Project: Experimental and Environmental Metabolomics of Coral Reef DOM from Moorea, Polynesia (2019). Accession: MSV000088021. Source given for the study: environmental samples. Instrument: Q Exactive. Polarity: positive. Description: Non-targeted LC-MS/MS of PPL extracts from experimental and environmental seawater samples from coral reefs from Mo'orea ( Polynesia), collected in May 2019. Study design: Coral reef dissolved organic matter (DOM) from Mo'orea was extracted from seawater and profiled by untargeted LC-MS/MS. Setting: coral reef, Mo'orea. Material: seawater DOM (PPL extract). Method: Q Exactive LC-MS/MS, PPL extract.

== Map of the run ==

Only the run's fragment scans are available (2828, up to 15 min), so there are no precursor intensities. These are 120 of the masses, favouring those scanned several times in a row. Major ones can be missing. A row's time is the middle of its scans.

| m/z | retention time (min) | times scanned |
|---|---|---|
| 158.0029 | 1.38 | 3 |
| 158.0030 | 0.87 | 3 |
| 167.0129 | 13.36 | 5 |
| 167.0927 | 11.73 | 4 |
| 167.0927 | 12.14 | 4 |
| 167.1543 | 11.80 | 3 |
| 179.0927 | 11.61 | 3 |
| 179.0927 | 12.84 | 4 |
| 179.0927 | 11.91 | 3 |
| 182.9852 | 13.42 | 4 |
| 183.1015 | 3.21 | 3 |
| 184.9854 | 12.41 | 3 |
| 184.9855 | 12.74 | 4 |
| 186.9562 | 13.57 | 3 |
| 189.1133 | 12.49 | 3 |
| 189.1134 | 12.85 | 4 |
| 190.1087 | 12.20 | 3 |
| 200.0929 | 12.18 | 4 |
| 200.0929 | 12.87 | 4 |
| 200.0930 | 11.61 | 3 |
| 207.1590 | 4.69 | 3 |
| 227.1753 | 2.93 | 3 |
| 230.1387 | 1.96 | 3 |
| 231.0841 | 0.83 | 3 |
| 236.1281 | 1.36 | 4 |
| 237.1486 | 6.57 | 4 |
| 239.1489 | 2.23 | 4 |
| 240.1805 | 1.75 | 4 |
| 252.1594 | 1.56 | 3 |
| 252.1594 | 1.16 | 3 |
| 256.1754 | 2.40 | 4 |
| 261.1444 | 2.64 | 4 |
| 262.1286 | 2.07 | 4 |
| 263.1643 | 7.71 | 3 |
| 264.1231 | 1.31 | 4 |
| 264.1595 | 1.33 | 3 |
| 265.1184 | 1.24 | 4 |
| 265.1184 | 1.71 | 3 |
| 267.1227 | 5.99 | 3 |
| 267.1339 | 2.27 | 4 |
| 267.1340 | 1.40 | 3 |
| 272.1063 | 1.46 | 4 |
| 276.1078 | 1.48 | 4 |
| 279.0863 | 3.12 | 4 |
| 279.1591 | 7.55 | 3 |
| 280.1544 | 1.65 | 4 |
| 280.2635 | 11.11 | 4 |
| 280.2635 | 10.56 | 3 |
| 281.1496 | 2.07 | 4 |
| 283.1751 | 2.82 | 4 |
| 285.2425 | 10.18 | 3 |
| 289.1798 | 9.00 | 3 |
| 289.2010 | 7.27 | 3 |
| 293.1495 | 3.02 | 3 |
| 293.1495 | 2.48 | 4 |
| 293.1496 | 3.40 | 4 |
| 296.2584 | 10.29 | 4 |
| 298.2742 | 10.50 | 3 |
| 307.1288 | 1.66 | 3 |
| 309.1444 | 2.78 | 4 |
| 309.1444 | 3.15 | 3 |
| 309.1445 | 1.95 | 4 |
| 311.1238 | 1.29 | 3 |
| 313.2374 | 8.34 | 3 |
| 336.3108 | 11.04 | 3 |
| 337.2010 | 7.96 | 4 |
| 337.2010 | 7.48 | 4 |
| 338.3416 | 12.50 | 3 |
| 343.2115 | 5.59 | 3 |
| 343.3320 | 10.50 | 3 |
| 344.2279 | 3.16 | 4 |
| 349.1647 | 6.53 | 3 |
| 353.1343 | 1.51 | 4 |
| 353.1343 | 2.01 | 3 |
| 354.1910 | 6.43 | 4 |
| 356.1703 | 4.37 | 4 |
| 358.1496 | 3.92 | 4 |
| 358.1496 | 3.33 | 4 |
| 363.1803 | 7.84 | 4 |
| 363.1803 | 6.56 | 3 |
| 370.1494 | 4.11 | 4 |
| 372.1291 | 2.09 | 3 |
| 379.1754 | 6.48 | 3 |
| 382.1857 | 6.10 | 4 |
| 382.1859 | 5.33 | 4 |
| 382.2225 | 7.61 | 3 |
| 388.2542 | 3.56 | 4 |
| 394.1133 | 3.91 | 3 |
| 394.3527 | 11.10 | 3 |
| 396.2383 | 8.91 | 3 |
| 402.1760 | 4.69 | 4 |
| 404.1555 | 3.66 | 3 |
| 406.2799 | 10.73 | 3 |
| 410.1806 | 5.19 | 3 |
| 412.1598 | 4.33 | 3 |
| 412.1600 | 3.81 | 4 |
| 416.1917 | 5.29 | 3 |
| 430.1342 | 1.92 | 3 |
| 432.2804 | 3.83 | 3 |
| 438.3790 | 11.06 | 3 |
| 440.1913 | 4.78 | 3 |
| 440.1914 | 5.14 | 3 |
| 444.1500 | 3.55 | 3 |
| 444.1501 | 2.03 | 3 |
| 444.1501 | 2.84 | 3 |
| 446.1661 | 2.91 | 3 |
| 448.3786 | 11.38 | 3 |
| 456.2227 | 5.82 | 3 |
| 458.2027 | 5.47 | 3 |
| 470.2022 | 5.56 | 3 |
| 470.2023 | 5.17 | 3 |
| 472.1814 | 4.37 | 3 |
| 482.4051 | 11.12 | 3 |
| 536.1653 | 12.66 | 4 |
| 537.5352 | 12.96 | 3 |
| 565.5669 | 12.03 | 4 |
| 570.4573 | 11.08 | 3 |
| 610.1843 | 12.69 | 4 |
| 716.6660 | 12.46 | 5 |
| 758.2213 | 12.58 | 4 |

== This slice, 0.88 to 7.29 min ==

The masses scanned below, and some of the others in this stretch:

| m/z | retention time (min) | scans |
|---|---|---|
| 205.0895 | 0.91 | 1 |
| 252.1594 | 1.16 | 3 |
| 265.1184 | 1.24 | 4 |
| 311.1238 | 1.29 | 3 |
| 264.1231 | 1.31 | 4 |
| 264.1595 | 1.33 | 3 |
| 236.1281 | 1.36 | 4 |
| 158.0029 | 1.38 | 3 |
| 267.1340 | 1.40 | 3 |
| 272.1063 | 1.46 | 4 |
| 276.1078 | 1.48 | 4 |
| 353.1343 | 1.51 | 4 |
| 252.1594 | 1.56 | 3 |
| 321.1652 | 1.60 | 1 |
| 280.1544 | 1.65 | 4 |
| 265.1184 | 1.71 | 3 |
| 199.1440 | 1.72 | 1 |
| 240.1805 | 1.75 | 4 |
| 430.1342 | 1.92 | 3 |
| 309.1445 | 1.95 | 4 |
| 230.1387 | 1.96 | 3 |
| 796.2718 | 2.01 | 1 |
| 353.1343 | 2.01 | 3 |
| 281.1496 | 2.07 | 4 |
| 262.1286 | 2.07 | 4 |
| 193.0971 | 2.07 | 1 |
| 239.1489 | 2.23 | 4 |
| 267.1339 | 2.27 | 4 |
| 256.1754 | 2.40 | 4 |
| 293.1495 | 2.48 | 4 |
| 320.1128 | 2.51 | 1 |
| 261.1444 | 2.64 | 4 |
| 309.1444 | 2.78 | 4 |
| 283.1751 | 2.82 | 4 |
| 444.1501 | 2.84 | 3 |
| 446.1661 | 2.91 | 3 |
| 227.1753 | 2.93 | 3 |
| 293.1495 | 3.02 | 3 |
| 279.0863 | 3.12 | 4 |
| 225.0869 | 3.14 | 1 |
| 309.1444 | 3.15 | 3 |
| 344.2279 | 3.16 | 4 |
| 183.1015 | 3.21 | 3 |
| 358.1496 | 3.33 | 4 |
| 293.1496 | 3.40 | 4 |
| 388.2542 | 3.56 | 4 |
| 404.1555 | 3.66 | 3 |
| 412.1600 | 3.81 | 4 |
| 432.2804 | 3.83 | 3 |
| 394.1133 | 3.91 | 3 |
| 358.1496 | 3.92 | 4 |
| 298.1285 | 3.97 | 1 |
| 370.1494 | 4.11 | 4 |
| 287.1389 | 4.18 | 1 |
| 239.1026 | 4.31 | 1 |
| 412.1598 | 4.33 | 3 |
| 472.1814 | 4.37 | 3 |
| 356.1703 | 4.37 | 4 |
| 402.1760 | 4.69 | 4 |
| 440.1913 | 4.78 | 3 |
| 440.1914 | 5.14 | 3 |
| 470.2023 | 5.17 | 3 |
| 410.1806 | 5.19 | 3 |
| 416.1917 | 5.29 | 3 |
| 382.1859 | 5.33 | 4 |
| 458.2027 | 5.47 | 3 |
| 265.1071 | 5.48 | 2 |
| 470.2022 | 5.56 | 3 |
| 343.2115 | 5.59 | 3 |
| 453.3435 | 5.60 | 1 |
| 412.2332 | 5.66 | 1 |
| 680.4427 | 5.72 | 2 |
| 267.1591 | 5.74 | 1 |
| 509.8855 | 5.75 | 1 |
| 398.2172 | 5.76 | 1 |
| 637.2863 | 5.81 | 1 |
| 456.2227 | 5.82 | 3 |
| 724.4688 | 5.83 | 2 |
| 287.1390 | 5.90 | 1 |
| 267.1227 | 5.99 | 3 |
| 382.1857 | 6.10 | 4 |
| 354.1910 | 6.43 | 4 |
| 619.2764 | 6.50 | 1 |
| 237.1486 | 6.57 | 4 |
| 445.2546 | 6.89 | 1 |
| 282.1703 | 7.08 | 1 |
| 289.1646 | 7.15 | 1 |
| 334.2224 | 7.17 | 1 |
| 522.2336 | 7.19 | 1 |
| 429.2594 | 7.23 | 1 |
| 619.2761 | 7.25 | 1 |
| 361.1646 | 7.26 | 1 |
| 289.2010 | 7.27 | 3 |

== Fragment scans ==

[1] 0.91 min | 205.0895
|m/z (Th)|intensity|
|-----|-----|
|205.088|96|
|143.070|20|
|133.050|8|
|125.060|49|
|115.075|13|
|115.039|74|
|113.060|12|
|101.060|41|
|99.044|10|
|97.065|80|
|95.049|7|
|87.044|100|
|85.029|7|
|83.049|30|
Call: Precursor ion composition C9H17O3S+; no structure assigned.
Assigned peaks:
m/z 83.049 C5H7O+
m/z 85.029 C4H5O2+
m/z 87.044 C4H7O2+
m/z 95.049 C6H7O+
m/z 97.065 C6H9O+
m/z 99.044 C5H7O2+
m/z 101.060 C5H9O2+
m/z 113.060 C6H9O2+ loss of C3H8OS
m/z 115.039 C5H7O3+ loss of C4H10S
m/z 115.075 C6H11O2+ loss of C3H6OS
m/z 125.060 C7H9O2+
m/z 143.070 C7H11O3+ loss of C2H6S
m/z 205.088 C9H17O3S+ precursor

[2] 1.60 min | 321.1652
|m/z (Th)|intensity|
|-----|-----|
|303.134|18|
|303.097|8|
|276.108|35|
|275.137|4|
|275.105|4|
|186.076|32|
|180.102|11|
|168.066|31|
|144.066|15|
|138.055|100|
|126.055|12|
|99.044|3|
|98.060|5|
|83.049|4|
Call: Ion formula C13H25N2O7+; adduct and structure open.
Assigned peaks:
m/z 98.060 C5H8NO+
m/z 126.055 C6H8NO2+
m/z 138.055 C7H8NO2+
m/z 144.066 C6H10NO3+
m/z 168.066 C8H10NO3+
m/z 180.102 C10H14NO2+
m/z 186.076 C8H12NO4+
m/z 276.108 C11H18NO7+ loss of C2H7N

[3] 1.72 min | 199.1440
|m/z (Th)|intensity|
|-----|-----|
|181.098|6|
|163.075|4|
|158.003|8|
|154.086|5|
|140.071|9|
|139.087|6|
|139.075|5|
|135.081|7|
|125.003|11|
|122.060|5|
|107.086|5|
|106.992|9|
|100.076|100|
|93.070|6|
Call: Ion formula C10H19N2O2+; adduct and structure open.
Assigned peaks:
m/z 93.070 C7H9+
m/z 100.076 C5H10NO+ loss of C5H9NO
m/z 107.086 C8H11+ loss of C2H8N2O2
m/z 122.060 C7H8NO+
m/z 135.081 C9H11O+
m/z 139.075 C8H11O2+ loss of C2H8N2
m/z 139.087 C7H11N2O+ loss of C3H8O
m/z 140.071 C7H10NO2+ loss of C3H9N
m/z 154.086 C8H12NO2+ loss of C2H7N

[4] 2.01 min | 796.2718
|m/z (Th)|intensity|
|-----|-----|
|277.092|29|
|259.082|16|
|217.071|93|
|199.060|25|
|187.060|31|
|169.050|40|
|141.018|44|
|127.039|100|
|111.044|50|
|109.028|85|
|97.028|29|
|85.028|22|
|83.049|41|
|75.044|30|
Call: Ion formula C29H50NO24+; adduct and structure open.
Assigned peaks:
m/z 75.044 C3H7O2+
m/z 83.049 C5H7O+
m/z 85.028 C4H5O2+
m/z 97.028 C5H5O2+
m/z 109.028 C6H5O2+
m/z 111.044 C6H7O2+
m/z 127.039 C6H7O3+
m/z 141.018 C6H5O4+
m/z 169.050 C8H9O4+
m/z 187.060 C8H11O5+
m/z 199.060 C9H11O5+
m/z 217.071 C9H13O6+
m/z 259.082 C11H15O7+
m/z 277.092 C11H17O8+

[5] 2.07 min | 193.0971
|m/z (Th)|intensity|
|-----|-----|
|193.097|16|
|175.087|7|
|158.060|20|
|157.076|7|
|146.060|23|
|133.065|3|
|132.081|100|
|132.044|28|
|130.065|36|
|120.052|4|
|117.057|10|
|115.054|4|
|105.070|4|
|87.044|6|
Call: Ion C10H13N2O2+, likely [M+H]+ of C10H12N2O2; structure open.
Assigned peaks:
m/z 87.044 C4H7O2+
m/z 115.054 C9H7+ loss of CH6N2O2
m/z 130.065 C9H8N+ loss of CH5NO2
m/z 132.044 C8H6NO+ loss of C2H7NO
m/z 132.081 C9H10N+ loss of CH3NO2
m/z 146.060 C9H8NO+ loss of CH5NO
m/z 157.076 C10H9N2+ loss of 2 H2O
m/z 158.060 C10H8NO+ loss of H2O + NH3
m/z 175.087 C10H11N2O+ loss of H2O
m/z 193.097 C10H13N2O2+ precursor

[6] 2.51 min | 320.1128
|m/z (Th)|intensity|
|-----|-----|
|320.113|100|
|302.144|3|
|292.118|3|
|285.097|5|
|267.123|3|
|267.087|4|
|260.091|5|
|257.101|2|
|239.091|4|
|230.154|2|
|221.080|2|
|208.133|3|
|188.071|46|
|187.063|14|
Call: Tentative composition C16H18NO6+.
Assigned peaks:
m/z 187.063 C11H9NO2+•
m/z 188.071 C11H10NO2+
m/z 221.080 C12H13O4+ loss of C4H5NO2
m/z 239.091 C12H15O5+ loss of C4H3NO
m/z 260.091 C14H14NO4+ loss of C2H4O2
m/z 267.087 C13H15O6+ loss of C3H3N
m/z 292.118 C15H18NO5+ loss of CO
m/z 320.113 C16H18NO6+ precursor

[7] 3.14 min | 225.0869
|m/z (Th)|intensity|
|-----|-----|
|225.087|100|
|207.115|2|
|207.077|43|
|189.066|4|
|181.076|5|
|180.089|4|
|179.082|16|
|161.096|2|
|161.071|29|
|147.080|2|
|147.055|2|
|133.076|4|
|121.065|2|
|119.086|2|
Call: Ion C10H13N2O4+, likely [M+H]+ of C10H12N2O4; structure open.
Assigned peaks:
m/z 119.086 C9H11+
m/z 133.076 C8H9N2+ loss of C2H4O4
m/z 147.055 C8H7N2O+ loss of C2H6O3
m/z 161.071 C9H9N2O+ loss of CH2O2 + H2O
m/z 179.082 C9H11N2O2+ loss of CH2O2
m/z 180.089 C9H12N2O2+•
m/z 189.066 C10H9N2O2+ loss of 2 H2O
m/z 207.077 C10H11N2O3+ loss of H2O
m/z 225.087 C10H13N2O4+ precursor

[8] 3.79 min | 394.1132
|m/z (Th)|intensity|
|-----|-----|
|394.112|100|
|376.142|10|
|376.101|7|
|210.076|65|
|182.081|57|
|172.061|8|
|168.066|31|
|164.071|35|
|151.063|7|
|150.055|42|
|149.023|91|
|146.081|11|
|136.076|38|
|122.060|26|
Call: Ion C18H20NO9+, likely [M+H]+ of C18H19NO9; structure open.
Assigned peaks:
m/z 122.060 C7H8NO+
m/z 136.076 C8H10NO+
m/z 146.081 C6H12NO3+
m/z 149.023 C8H5O3+
m/z 150.055 C8H8NO2+
m/z 164.071 C9H10NO2+
m/z 168.066 C8H10NO3+
m/z 172.061 C7H10NO4+
m/z 182.081 C9H12NO3+
m/z 210.076 C10H12NO4+
m/z 394.112 C18H20NO9+ precursor

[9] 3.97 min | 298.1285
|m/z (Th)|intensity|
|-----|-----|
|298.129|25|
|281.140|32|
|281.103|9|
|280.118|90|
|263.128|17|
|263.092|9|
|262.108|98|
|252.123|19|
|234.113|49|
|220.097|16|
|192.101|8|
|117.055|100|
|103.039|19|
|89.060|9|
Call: Ion formula C14H20NO6+; adduct and structure open.
Assigned peaks:
m/z 89.060 C4H9O2+
m/z 103.039 C4H7O3+
m/z 117.055 C5H9O3+
m/z 220.097 C12H14NO3+ loss of C2H6O3
m/z 234.113 C13H16NO3+ loss of CH2O2 + H2O
m/z 252.123 C13H18NO4+ loss of CH2O2
m/z 262.108 C14H16NO4+ loss of 2 H2O
m/z 263.092 C14H15O5+ loss of H2O + NH3
m/z 280.118 C14H18NO5+ loss of H2O
m/z 281.103 C14H17O6+ loss of NH3
m/z 298.129 C14H20NO6+ precursor

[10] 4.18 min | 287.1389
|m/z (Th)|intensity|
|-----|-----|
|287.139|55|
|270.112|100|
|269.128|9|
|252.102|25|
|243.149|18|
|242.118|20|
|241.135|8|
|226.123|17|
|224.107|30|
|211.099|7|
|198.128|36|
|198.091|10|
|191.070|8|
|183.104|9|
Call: Ion C16H19N2O3+, likely [M+H]+ of C16H18N2O3; structure open.
Assigned peaks:
m/z 191.070 C11H11O3+ loss of C5H8N2
m/z 198.091 C13H12NO+ loss of C3H7NO2
m/z 198.128 C14H16N+ loss of C2H3NO3
m/z 224.107 C15H14NO+ loss of CH5NO2
m/z 226.123 C15H16NO+ loss of CH3NO2
m/z 242.118 C15H16NO2+ loss of CH3NO
m/z 243.149 C15H19N2O+ loss of CO2
m/z 252.102 C16H14NO2+ loss of H2O + NH3
m/z 269.128 C16H17N2O2+ loss of H2O
m/z 270.112 C16H16NO3+ loss of NH3
m/z 287.139 C16H19N2O3+ precursor

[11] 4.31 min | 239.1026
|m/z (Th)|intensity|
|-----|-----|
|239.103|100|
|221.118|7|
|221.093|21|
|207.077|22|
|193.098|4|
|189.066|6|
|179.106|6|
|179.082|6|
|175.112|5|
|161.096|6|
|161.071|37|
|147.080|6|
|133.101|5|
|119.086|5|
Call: Ion C11H15N2O4+, likely [M+H]+ of C11H14N2O4; structure open.
Structure candidates for C11H14N2O4 [M+H]+, most likely first:
0.17 3-[5-(3-methoxy-3-oxopropyl)pyrazin-2-yl]propanoic acid, COC(=O)CCc1cnc(CCC(=O)O)cn1
0.83 something else
Assigned peaks:
m/z 119.086 C9H11+
m/z 133.101 C10H13+
m/z 147.080 C10H11O+ loss of CH4N2O3
m/z 161.071 C9H9N2O+ loss of C2H6O3
m/z 179.082 C9H11N2O2+ loss of C2H4O2
m/z 189.066 C10H9N2O2+
m/z 193.098 C10H13N2O2+ loss of CH2O2
m/z 207.077 C10H11N2O3+ loss of CH4O
m/z 221.093 C11H13N2O3+ loss of H2O
m/z 239.103 C11H15N2O4+ precursor

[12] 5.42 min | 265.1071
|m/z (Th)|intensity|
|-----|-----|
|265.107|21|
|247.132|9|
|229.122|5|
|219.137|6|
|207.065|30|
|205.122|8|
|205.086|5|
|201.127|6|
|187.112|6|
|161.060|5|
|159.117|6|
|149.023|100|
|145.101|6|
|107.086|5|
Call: Ion formula C14H17O5+; adduct and structure open.
Assigned peaks:
m/z 107.086 C8H11+
m/z 145.101 C11H13+
m/z 149.023 C8H5O3+
m/z 159.117 C12H15+
m/z 161.060 C10H9O2+
m/z 187.112 C13H15O+ loss of CH2O4
m/z 205.086 C12H13O3+ loss of C2H4O2
m/z 207.065 C11H11O4+ loss of C3H6O
m/z 265.107 C14H17O5+ precursor

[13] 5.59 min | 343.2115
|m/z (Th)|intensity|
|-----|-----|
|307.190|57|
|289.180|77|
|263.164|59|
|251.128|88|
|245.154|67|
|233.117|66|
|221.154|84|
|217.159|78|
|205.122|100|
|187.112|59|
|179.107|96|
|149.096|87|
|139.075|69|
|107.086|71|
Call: Ion C18H31O6+, likely [M+H]+ of C18H30O6; structure open.
Assigned peaks:
m/z 107.086 C8H11+
m/z 139.075 C8H11O2+
m/z 149.096 C10H13O+
m/z 179.107 C11H15O2+
m/z 187.112 C13H15O+
m/z 217.159 C15H21O+
m/z 221.154 C14H21O2+
m/z 245.154 C16H21O2+
m/z 263.164 C16H23O3+
m/z 289.180 C18H25O3+ loss of 3 H2O
m/z 307.190 C18H27O4+ loss of 2 H2O

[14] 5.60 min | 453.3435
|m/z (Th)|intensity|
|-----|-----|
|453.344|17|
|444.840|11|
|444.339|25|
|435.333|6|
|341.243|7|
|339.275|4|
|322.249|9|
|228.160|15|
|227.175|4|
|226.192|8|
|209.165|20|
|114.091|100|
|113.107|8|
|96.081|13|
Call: Tentatively O=C1CCCCCNC(=O)CCCCCNC(=O)CCCCCNC(=O)CCCCCN1 (C24H44N4O4, [M+H]+).
Structure candidates for C24H44N4O4 [M+H]+, most likely first:
0.55 O=C1CCCCCNC(=O)CCCCCNC(=O)CCCCCNC(=O)CCCCCN1
0.45 something else
Assigned peaks:
m/z 96.081 C6H10N+
m/z 113.107 C6H13N2+
m/z 114.091 C6H12NO+
m/z 209.165 C12H21N2O+
m/z 226.192 C12H24N3O+
m/z 228.160 C12H22NO3+
m/z 322.249 C18H32N3O2+
m/z 341.243 C18H33N2O4+
m/z 435.333 C24H43N4O3+ loss of H2O
m/z 453.344 C24H45N4O4+ precursor

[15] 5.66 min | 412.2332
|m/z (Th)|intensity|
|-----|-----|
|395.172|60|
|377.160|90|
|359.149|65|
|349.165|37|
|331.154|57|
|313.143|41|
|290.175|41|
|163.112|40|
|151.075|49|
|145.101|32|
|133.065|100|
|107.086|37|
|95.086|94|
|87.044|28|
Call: Tentative composition C21H34NO7+. A better scan would help confirm this.
Assigned peaks:
m/z 87.044 C4H7O2+
m/z 95.086 C7H11+
m/z 107.086 C8H11+
m/z 133.065 C9H9O+
m/z 145.101 C11H13+
m/z 151.075 C9H11O2+
m/z 163.112 C11H15O+
m/z 290.175 C17H24NO3+
m/z 313.143 C19H21O4+
m/z 331.154 C19H23O5+
m/z 349.165 C19H25O6+

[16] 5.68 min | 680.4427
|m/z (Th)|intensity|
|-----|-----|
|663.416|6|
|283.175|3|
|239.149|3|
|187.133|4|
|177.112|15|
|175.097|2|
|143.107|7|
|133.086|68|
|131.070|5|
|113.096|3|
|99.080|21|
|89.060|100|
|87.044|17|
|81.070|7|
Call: [M+NH4]+ of C30H62O15; a weak lead is OCCOCCOCCOCCOCCOCCOCCCCOCCOCCOCCOCCOCCOCCOCCO or something close to it.
Assigned peaks:
m/z 81.070 C6H9+
m/z 87.044 C4H7O2+
m/z 89.060 C4H9O2+
m/z 99.080 C6H11O+
m/z 131.070 C6H11O3+
m/z 133.086 C6H13O3+
m/z 143.107 C8H15O2+
m/z 177.112 C8H17O4+
m/z 187.133 C10H19O3+
m/z 663.416 C30H63O15+ loss of NH3

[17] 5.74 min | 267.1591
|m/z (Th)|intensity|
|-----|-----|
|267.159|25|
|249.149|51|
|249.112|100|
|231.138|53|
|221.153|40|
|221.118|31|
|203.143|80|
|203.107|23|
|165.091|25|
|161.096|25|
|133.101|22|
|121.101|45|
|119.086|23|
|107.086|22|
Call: Ion formula C15H23O4+; adduct and structure open.
Assigned peaks:
m/z 107.086 C8H11+
m/z 119.086 C9H11+
m/z 121.101 C9H13+
m/z 133.101 C10H13+
m/z 161.096 C11H13O+
m/z 165.091 C10H13O2+
m/z 203.107 C13H15O2+
m/z 203.143 C14H19O+ loss of CH2O2 + H2O
m/z 221.118 C13H17O3+ loss of C2H6O
m/z 221.153 C14H21O2+ loss of CH2O2
m/z 231.138 C15H19O2+ loss of 2 H2O
m/z 249.149 C15H21O3+ loss of H2O
m/z 267.159 C15H23O4+ precursor

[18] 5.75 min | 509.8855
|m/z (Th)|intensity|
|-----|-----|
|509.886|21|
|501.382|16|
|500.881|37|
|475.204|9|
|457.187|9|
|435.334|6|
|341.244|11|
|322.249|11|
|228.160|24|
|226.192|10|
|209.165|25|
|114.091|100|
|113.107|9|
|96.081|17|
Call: Small ions: 114.091 C6H12NO+, 113.107 C6H13N2+, 96.081 C6H10N+.

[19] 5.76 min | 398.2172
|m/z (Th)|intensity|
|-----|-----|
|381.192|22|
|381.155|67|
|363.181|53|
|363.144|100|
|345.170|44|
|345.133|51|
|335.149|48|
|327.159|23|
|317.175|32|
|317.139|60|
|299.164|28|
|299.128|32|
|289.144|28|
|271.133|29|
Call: Ion C20H32NO7+, likely [M+NH4]+ of C20H28O7; structure open.
Assigned peaks:
m/z 271.133 C17H19O3+
m/z 289.144 C17H21O4+
m/z 299.128 C18H19O4+
m/z 299.164 C19H23O3+
m/z 317.139 C18H21O5+
m/z 317.175 C19H25O4+
m/z 327.159 C20H23O4+
m/z 335.149 C18H23O6+
m/z 345.170 C20H25O5+ loss of 2 H2O + NH3
m/z 363.181 C20H27O6+ loss of H2O + NH3

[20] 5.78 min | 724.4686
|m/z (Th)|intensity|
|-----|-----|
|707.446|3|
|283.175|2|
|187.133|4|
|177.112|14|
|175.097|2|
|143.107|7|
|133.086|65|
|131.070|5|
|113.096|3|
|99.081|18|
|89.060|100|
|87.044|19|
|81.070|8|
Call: Tentative composition C32H70NO16+.
Structure candidates for C32H66O16 [M+NH4]+, most likely first:
0.11 OCCOCCOCCOCCOCCOCCOCCOCCCCOCCOCCOCCOCCOCCOCCOCCO (in silico)
0.04 CCOCCOCCOCCOCCOCCOCCOCCOCCOCCOCCOCCOCCOCCOCCOCCO
0.85 something else
Assigned peaks:
m/z 81.070 C6H9+
m/z 87.044 C4H7O2+
m/z 89.060 C4H9O2+
m/z 99.081 C6H11O+
m/z 131.070 C6H11O3+
m/z 133.086 C6H13O3+
m/z 143.107 C8H15O2+
m/z 177.112 C8H17O4+

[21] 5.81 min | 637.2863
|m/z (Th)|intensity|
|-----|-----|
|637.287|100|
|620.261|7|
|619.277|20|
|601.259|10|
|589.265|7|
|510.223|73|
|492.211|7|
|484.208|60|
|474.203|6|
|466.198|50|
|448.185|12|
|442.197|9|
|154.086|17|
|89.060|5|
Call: Ion C33H41N4O9+, likely [M+H]+ of C33H40N4O9; structure open. Likely class: Tetrapyrroles and derivatives.
Assigned peaks:
m/z 154.086 C8H12NO2+
m/z 442.197 C23H28N3O6+
m/z 448.185 C22H28N2O8+•
m/z 466.198 C25H28N3O6+
m/z 474.203 C27H28N3O5+
m/z 484.208 C25H30N3O7+
m/z 510.223 C27H32N3O7+
m/z 589.265 C32H37N4O7+ loss of CH4O2
m/z 619.277 C33H39N4O8+ loss of H2O
m/z 620.261 C33H38N3O9+ loss of NH3
m/z 637.287 C33H41N4O9+ precursor

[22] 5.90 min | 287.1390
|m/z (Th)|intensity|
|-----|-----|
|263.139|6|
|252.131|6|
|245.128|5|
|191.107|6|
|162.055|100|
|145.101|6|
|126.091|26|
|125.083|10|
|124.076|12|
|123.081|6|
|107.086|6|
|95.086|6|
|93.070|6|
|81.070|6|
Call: Tentative composition C16H19N2O3+. The call may need more than this one scan.
Assigned peaks:
m/z 81.070 C6H9+
m/z 93.070 C7H9+
m/z 95.086 C7H11+
m/z 107.086 C8H11+
m/z 123.081 C8H11O+
m/z 124.076 C7H10NO+
m/z 126.091 C7H12NO+
m/z 145.101 C11H13+
m/z 162.055 C9H8NO2+
m/z 191.107 C12H15O2+ loss of C4H4N2O
m/z 245.128 C14H17N2O2+ loss of C2H2O

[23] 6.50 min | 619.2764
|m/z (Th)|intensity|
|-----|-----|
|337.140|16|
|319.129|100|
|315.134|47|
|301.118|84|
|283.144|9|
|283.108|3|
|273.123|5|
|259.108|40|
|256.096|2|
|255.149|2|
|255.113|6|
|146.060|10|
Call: Ion C33H39N4O8+, likely [M+H]+ of C33H38N4O8; structure open.
Structure candidates for C33H38N4O8 [M+H]+, most likely first:
0.10 CC(=O)C1=C(C)C(=O)NC1=Cc1[nH]c(Cc2[nH]c(C=C3NC(=O)C(C)=C3C(C)=O)c(C)c2CCC(O)O)c(CCC(=O)O)c1C
0.90 something else
Assigned peaks:
m/z 146.060 C9H8NO+
m/z 255.113 C15H15N2O2+
m/z 259.108 C14H15N2O3+
m/z 273.123 C15H17N2O3+
m/z 283.144 C17H19N2O2+
m/z 301.118 C16H17N2O4+
m/z 315.134 C17H19N2O4+
m/z 319.129 C16H19N2O5+
m/z 337.140 C16H21N2O6+

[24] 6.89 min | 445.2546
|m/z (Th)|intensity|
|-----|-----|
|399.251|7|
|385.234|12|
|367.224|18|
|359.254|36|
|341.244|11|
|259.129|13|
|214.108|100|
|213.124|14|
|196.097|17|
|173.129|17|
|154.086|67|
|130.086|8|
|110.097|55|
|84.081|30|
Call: Ion C21H37N2O8+, likely [M+H]+ of C21H36N2O8; structure open.
Assigned peaks:
m/z 84.081 C5H10N+
m/z 110.097 C7H12N+
m/z 130.086 C6H12NO2+
m/z 154.086 C8H12NO2+
m/z 173.129 C8H17N2O2+
m/z 196.097 C10H14NO3+
m/z 213.124 C10H17N2O3+
m/z 214.108 C10H16NO4+
m/z 259.129 C11H19N2O5+
m/z 341.244 C18H33N2O4+
m/z 359.254 C18H35N2O5+ loss of C3H2O3
m/z 367.224 C19H31N2O5+ loss of C2H6O3
m/z 385.234 C19H33N2O6+ loss of C2H4O2

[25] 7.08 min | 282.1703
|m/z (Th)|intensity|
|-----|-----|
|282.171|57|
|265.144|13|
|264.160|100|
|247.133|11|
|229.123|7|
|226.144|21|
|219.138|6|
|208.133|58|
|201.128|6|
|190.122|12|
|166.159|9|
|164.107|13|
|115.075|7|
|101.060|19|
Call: Likely Cycloheximide, CC1CC(C)C(=O)C(C(O)CC2CC(=O)NC(=O)C2)C1 (C15H23NO4, [M+H]+).
Structure candidates for C15H23NO4 [M+H]+, most likely first:
0.77 Cycloheximide, CC1CC(C)C(=O)C(C(O)CC2CC(=O)NC(=O)C2)C1
0.10 11-azaartemisinin, CC1CCC2C(C)C(O)=NC3OC4(C)CCC1C32OO4
0.13 something else
Assigned peaks:
m/z 101.060 C5H9O2+
m/z 115.075 C6H11O2+
m/z 164.107 C10H14NO+
m/z 166.159 C11H20N+
m/z 190.122 C12H16NO+ loss of C3H8O3
m/z 201.128 C14H17O+
m/z 208.133 C12H18NO2+ loss of C3H6O2
m/z 219.138 C14H19O2+ loss of CH5NO2
m/z 226.144 C12H20NO3+ loss of C3H4O
m/z 229.123 C15H17O2+ loss of 2 H2O + NH3
m/z 247.133 C15H19O3+ loss of H2O + NH3
m/z 264.160 C15H22NO3+ loss of H2O
m/z 265.144 C15H21O4+ loss of NH3
m/z 282.171 C15H24NO4+ precursor

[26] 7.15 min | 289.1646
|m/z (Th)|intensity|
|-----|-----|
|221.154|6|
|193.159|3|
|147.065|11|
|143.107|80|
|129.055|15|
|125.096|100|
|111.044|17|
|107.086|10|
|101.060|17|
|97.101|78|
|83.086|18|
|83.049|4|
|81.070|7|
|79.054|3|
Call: Ion formula C14H25O6+; adduct and structure open.
Assigned peaks:
m/z 81.070 C6H9+
m/z 83.049 C5H7O+
m/z 83.086 C6H11+
m/z 97.101 C7H13+
m/z 101.060 C5H9O2+
m/z 107.086 C8H11+
m/z 111.044 C6H7O2+
m/z 125.096 C8H13O+
m/z 129.055 C6H9O3+
m/z 143.107 C8H15O2+
m/z 147.065 C6H11O4+

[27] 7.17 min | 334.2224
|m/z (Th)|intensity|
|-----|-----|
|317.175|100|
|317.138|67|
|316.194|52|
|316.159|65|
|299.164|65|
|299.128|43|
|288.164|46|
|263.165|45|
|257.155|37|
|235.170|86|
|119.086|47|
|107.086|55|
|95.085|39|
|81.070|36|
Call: Ion C16H32NO6+, likely [M+NH4]+ of C16H28O6; structure open. A better scan would help confirm this.
Assigned peaks:
m/z 81.070 C6H9+
m/z 95.085 C7H11+
m/z 107.086 C8H11+
m/z 119.086 C9H11+
m/z 235.170 C15H23O2+
m/z 263.165 C16H23O3+

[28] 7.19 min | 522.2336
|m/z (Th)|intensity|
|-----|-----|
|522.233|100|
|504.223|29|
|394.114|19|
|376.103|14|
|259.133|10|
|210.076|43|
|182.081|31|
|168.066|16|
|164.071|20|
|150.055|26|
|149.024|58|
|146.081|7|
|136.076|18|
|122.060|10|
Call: Tentative composition C26H36NO10+.
Assigned peaks:
m/z 122.060 C7H8NO+
m/z 136.076 C8H10NO+
m/z 146.081 C6H12NO3+
m/z 149.024 C8H5O3+
m/z 150.055 C8H8NO2+
m/z 164.071 C9H10NO2+
m/z 168.066 C8H10NO3+
m/z 182.081 C9H12NO3+
m/z 210.076 C10H12NO4+
m/z 259.133 C16H19O3+
m/z 376.103 C18H18NO8+
m/z 394.114 C18H20NO9+
m/z 504.223 C26H34NO9+ loss of H2O
m/z 522.233 C26H36NO10+ precursor

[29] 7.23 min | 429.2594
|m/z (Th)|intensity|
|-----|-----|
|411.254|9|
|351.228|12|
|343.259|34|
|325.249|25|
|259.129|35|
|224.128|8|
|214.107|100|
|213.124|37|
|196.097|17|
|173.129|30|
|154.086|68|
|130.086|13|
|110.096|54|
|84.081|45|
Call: Ion C21H37N2O7+, likely [M+H]+ of C21H36N2O7; structure open.
Assigned peaks:
m/z 84.081 C5H10N+
m/z 110.096 C7H12N+
m/z 130.086 C6H12NO2+
m/z 154.086 C8H12NO2+
m/z 173.129 C8H17N2O2+
m/z 196.097 C10H14NO3+
m/z 213.124 C10H17N2O3+
m/z 214.107 C10H16NO4+
m/z 224.128 C12H18NO3+
m/z 259.129 C11H19N2O5+
m/z 325.249 C18H33N2O3+
m/z 343.259 C18H35N2O4+ loss of C3H2O3
m/z 351.228 C19H31N2O4+ loss of C2H6O3

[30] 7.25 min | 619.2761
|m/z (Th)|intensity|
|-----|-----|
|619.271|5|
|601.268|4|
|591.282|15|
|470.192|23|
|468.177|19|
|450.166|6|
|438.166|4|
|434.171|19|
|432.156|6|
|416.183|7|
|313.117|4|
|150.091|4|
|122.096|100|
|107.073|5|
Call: Ion C33H39N4O8+, likely [M+H]+ of C33H38N4O8; structure open.
Assigned peaks:
m/z 122.096 C8H12N+
m/z 150.091 C9H12NO+
m/z 416.183 C21H26N3O6+
m/z 432.156 C24H22N3O5+
m/z 434.171 C24H24N3O5+
m/z 438.166 C23H24N3O6+
m/z 450.166 C24H24N3O6+
m/z 468.177 C24H26N3O7+
m/z 470.192 C24H28N3O7+
m/z 591.282 C32H39N4O7+ loss of CO
m/z 619.271 C33H39N4O8+ precursor

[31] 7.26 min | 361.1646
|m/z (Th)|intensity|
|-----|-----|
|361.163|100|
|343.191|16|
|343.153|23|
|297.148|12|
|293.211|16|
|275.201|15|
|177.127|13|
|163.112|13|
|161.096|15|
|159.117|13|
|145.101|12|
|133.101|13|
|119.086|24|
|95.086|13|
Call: Ion formula C20H25O6+; adduct and structure open.
Assigned peaks:
m/z 95.086 C7H11+
m/z 119.086 C9H11+
m/z 133.101 C10H13+
m/z 145.101 C11H13+
m/z 159.117 C12H15+
m/z 161.096 C11H13O+
m/z 163.112 C11H15O+
m/z 177.127 C12H17O+
m/z 297.148 C19H21O3+ loss of CH2O2 + H2O
m/z 343.153 C20H23O5+ loss of H2O
m/z 361.163 C20H25O6+ precursor

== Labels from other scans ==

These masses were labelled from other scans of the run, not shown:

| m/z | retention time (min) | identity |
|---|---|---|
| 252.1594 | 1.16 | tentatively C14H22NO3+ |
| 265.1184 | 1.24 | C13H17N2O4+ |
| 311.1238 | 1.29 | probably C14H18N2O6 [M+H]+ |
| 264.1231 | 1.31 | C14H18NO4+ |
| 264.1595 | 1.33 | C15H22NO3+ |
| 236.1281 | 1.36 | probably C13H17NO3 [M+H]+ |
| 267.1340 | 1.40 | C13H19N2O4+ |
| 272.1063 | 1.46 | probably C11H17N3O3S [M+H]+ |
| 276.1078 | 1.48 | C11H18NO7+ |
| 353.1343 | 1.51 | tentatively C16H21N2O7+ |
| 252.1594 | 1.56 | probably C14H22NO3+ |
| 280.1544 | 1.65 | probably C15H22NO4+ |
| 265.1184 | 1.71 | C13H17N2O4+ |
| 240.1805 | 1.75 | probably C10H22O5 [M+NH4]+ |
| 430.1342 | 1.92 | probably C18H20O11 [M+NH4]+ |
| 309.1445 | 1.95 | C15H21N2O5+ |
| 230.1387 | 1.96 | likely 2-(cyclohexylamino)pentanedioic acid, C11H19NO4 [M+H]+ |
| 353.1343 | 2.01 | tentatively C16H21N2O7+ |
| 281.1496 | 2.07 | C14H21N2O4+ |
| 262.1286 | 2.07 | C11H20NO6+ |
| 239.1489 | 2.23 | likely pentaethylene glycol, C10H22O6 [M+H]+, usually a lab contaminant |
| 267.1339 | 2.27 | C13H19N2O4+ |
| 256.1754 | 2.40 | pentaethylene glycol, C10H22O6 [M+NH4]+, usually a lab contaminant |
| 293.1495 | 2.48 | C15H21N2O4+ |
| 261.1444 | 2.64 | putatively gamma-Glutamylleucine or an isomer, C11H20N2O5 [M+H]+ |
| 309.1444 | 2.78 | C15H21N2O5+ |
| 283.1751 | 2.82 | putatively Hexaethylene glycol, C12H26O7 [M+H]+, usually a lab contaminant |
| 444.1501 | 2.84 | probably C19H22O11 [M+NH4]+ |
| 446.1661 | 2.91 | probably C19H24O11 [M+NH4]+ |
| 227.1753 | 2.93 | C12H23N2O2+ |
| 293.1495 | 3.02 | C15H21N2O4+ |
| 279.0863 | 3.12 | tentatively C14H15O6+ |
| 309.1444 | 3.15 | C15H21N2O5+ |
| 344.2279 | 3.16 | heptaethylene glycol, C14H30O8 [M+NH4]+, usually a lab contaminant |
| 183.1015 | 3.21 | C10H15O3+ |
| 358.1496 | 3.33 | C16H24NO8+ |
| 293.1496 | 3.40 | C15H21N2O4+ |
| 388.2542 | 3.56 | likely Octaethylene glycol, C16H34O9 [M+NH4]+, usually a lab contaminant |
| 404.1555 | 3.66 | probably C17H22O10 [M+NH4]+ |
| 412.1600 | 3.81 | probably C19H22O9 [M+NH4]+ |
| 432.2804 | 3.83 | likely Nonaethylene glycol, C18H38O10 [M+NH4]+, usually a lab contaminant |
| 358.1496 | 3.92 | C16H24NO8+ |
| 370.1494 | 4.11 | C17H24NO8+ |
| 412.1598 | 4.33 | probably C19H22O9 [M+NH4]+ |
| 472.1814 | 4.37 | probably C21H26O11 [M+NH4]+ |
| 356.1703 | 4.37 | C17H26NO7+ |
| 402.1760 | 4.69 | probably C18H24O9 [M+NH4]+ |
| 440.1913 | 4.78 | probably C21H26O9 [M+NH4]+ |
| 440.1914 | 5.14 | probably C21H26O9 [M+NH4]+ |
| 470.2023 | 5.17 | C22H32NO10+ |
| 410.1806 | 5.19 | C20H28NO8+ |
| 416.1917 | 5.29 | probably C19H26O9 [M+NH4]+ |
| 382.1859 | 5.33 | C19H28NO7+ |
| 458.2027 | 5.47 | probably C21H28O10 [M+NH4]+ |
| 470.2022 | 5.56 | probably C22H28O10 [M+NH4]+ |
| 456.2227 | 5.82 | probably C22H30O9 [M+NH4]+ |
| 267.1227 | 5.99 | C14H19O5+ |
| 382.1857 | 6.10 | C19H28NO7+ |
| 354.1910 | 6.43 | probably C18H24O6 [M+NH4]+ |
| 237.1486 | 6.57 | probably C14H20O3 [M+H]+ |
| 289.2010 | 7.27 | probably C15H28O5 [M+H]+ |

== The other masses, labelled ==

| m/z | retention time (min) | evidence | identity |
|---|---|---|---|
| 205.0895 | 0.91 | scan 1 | C9H17O3S+ |
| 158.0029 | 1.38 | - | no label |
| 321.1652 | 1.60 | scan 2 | C13H25N2O7+ |
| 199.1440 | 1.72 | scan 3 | C10H19N2O2+ |
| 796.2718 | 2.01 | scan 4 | C29H50NO24+ |
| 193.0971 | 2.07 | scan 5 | probably C10H12N2O2 [M+H]+ |
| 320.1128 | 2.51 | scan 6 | tentatively C16H18NO6+ |
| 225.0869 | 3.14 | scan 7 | probably C10H12N2O4 [M+H]+ |
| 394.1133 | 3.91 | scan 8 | probably C18H19NO9 [M+H]+ |
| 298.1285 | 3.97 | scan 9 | C14H20NO6+ |
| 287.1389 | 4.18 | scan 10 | probably C16H18N2O3 [M+H]+ |
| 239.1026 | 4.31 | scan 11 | probably C11H14N2O4 [M+H]+ |
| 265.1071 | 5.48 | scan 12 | C14H17O5+ |
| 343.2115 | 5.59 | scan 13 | probably C18H30O6 [M+H]+ |
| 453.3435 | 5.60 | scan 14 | tentatively O=C1CCCCCNC(=O)CCCCCNC(=O)CCCCCNC(=O)CCCCCN1, C24H44N4O4 [M+H]+, usually a lab contaminant |
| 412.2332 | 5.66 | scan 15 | tentatively C21H34NO7+ |
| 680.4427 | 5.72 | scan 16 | tentatively OCCOCCOCCOCCOCCOCCOCCCCOCCOCCOCCOCCOCCOCCOCCO or an isomer, C30H62O15 [M+NH4]+, usually a lab contaminant |
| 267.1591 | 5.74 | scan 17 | C15H23O4+ |
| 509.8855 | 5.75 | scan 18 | no label |
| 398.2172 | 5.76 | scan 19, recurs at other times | probably C20H28O7 [M+NH4]+ (perhaps background, or a peak's tail) |
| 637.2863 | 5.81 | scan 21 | probably C33H40N4O9 [M+H]+ |
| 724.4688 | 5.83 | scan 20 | tentatively C32H70NO16+, in a PEG-type series, so probably a contaminant |
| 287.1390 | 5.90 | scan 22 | tentatively C16H19N2O3+ |
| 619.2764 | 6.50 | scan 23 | probably C33H38N4O8 [M+H]+ |
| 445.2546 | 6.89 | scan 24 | probably C21H36N2O8 [M+H]+ |
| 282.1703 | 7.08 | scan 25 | likely Cycloheximide, C15H23NO4 [M+H]+ |
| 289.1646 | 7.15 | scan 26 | C14H25O6+ |
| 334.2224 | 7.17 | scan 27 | probably C16H28O6 [M+NH4]+ |
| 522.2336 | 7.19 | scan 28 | tentatively C26H36NO10+ |
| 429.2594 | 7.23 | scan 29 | probably C21H36N2O7 [M+H]+ |
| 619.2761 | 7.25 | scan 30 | probably C33H38N4O8 [M+H]+ |
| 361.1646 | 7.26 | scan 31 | C20H25O6+ |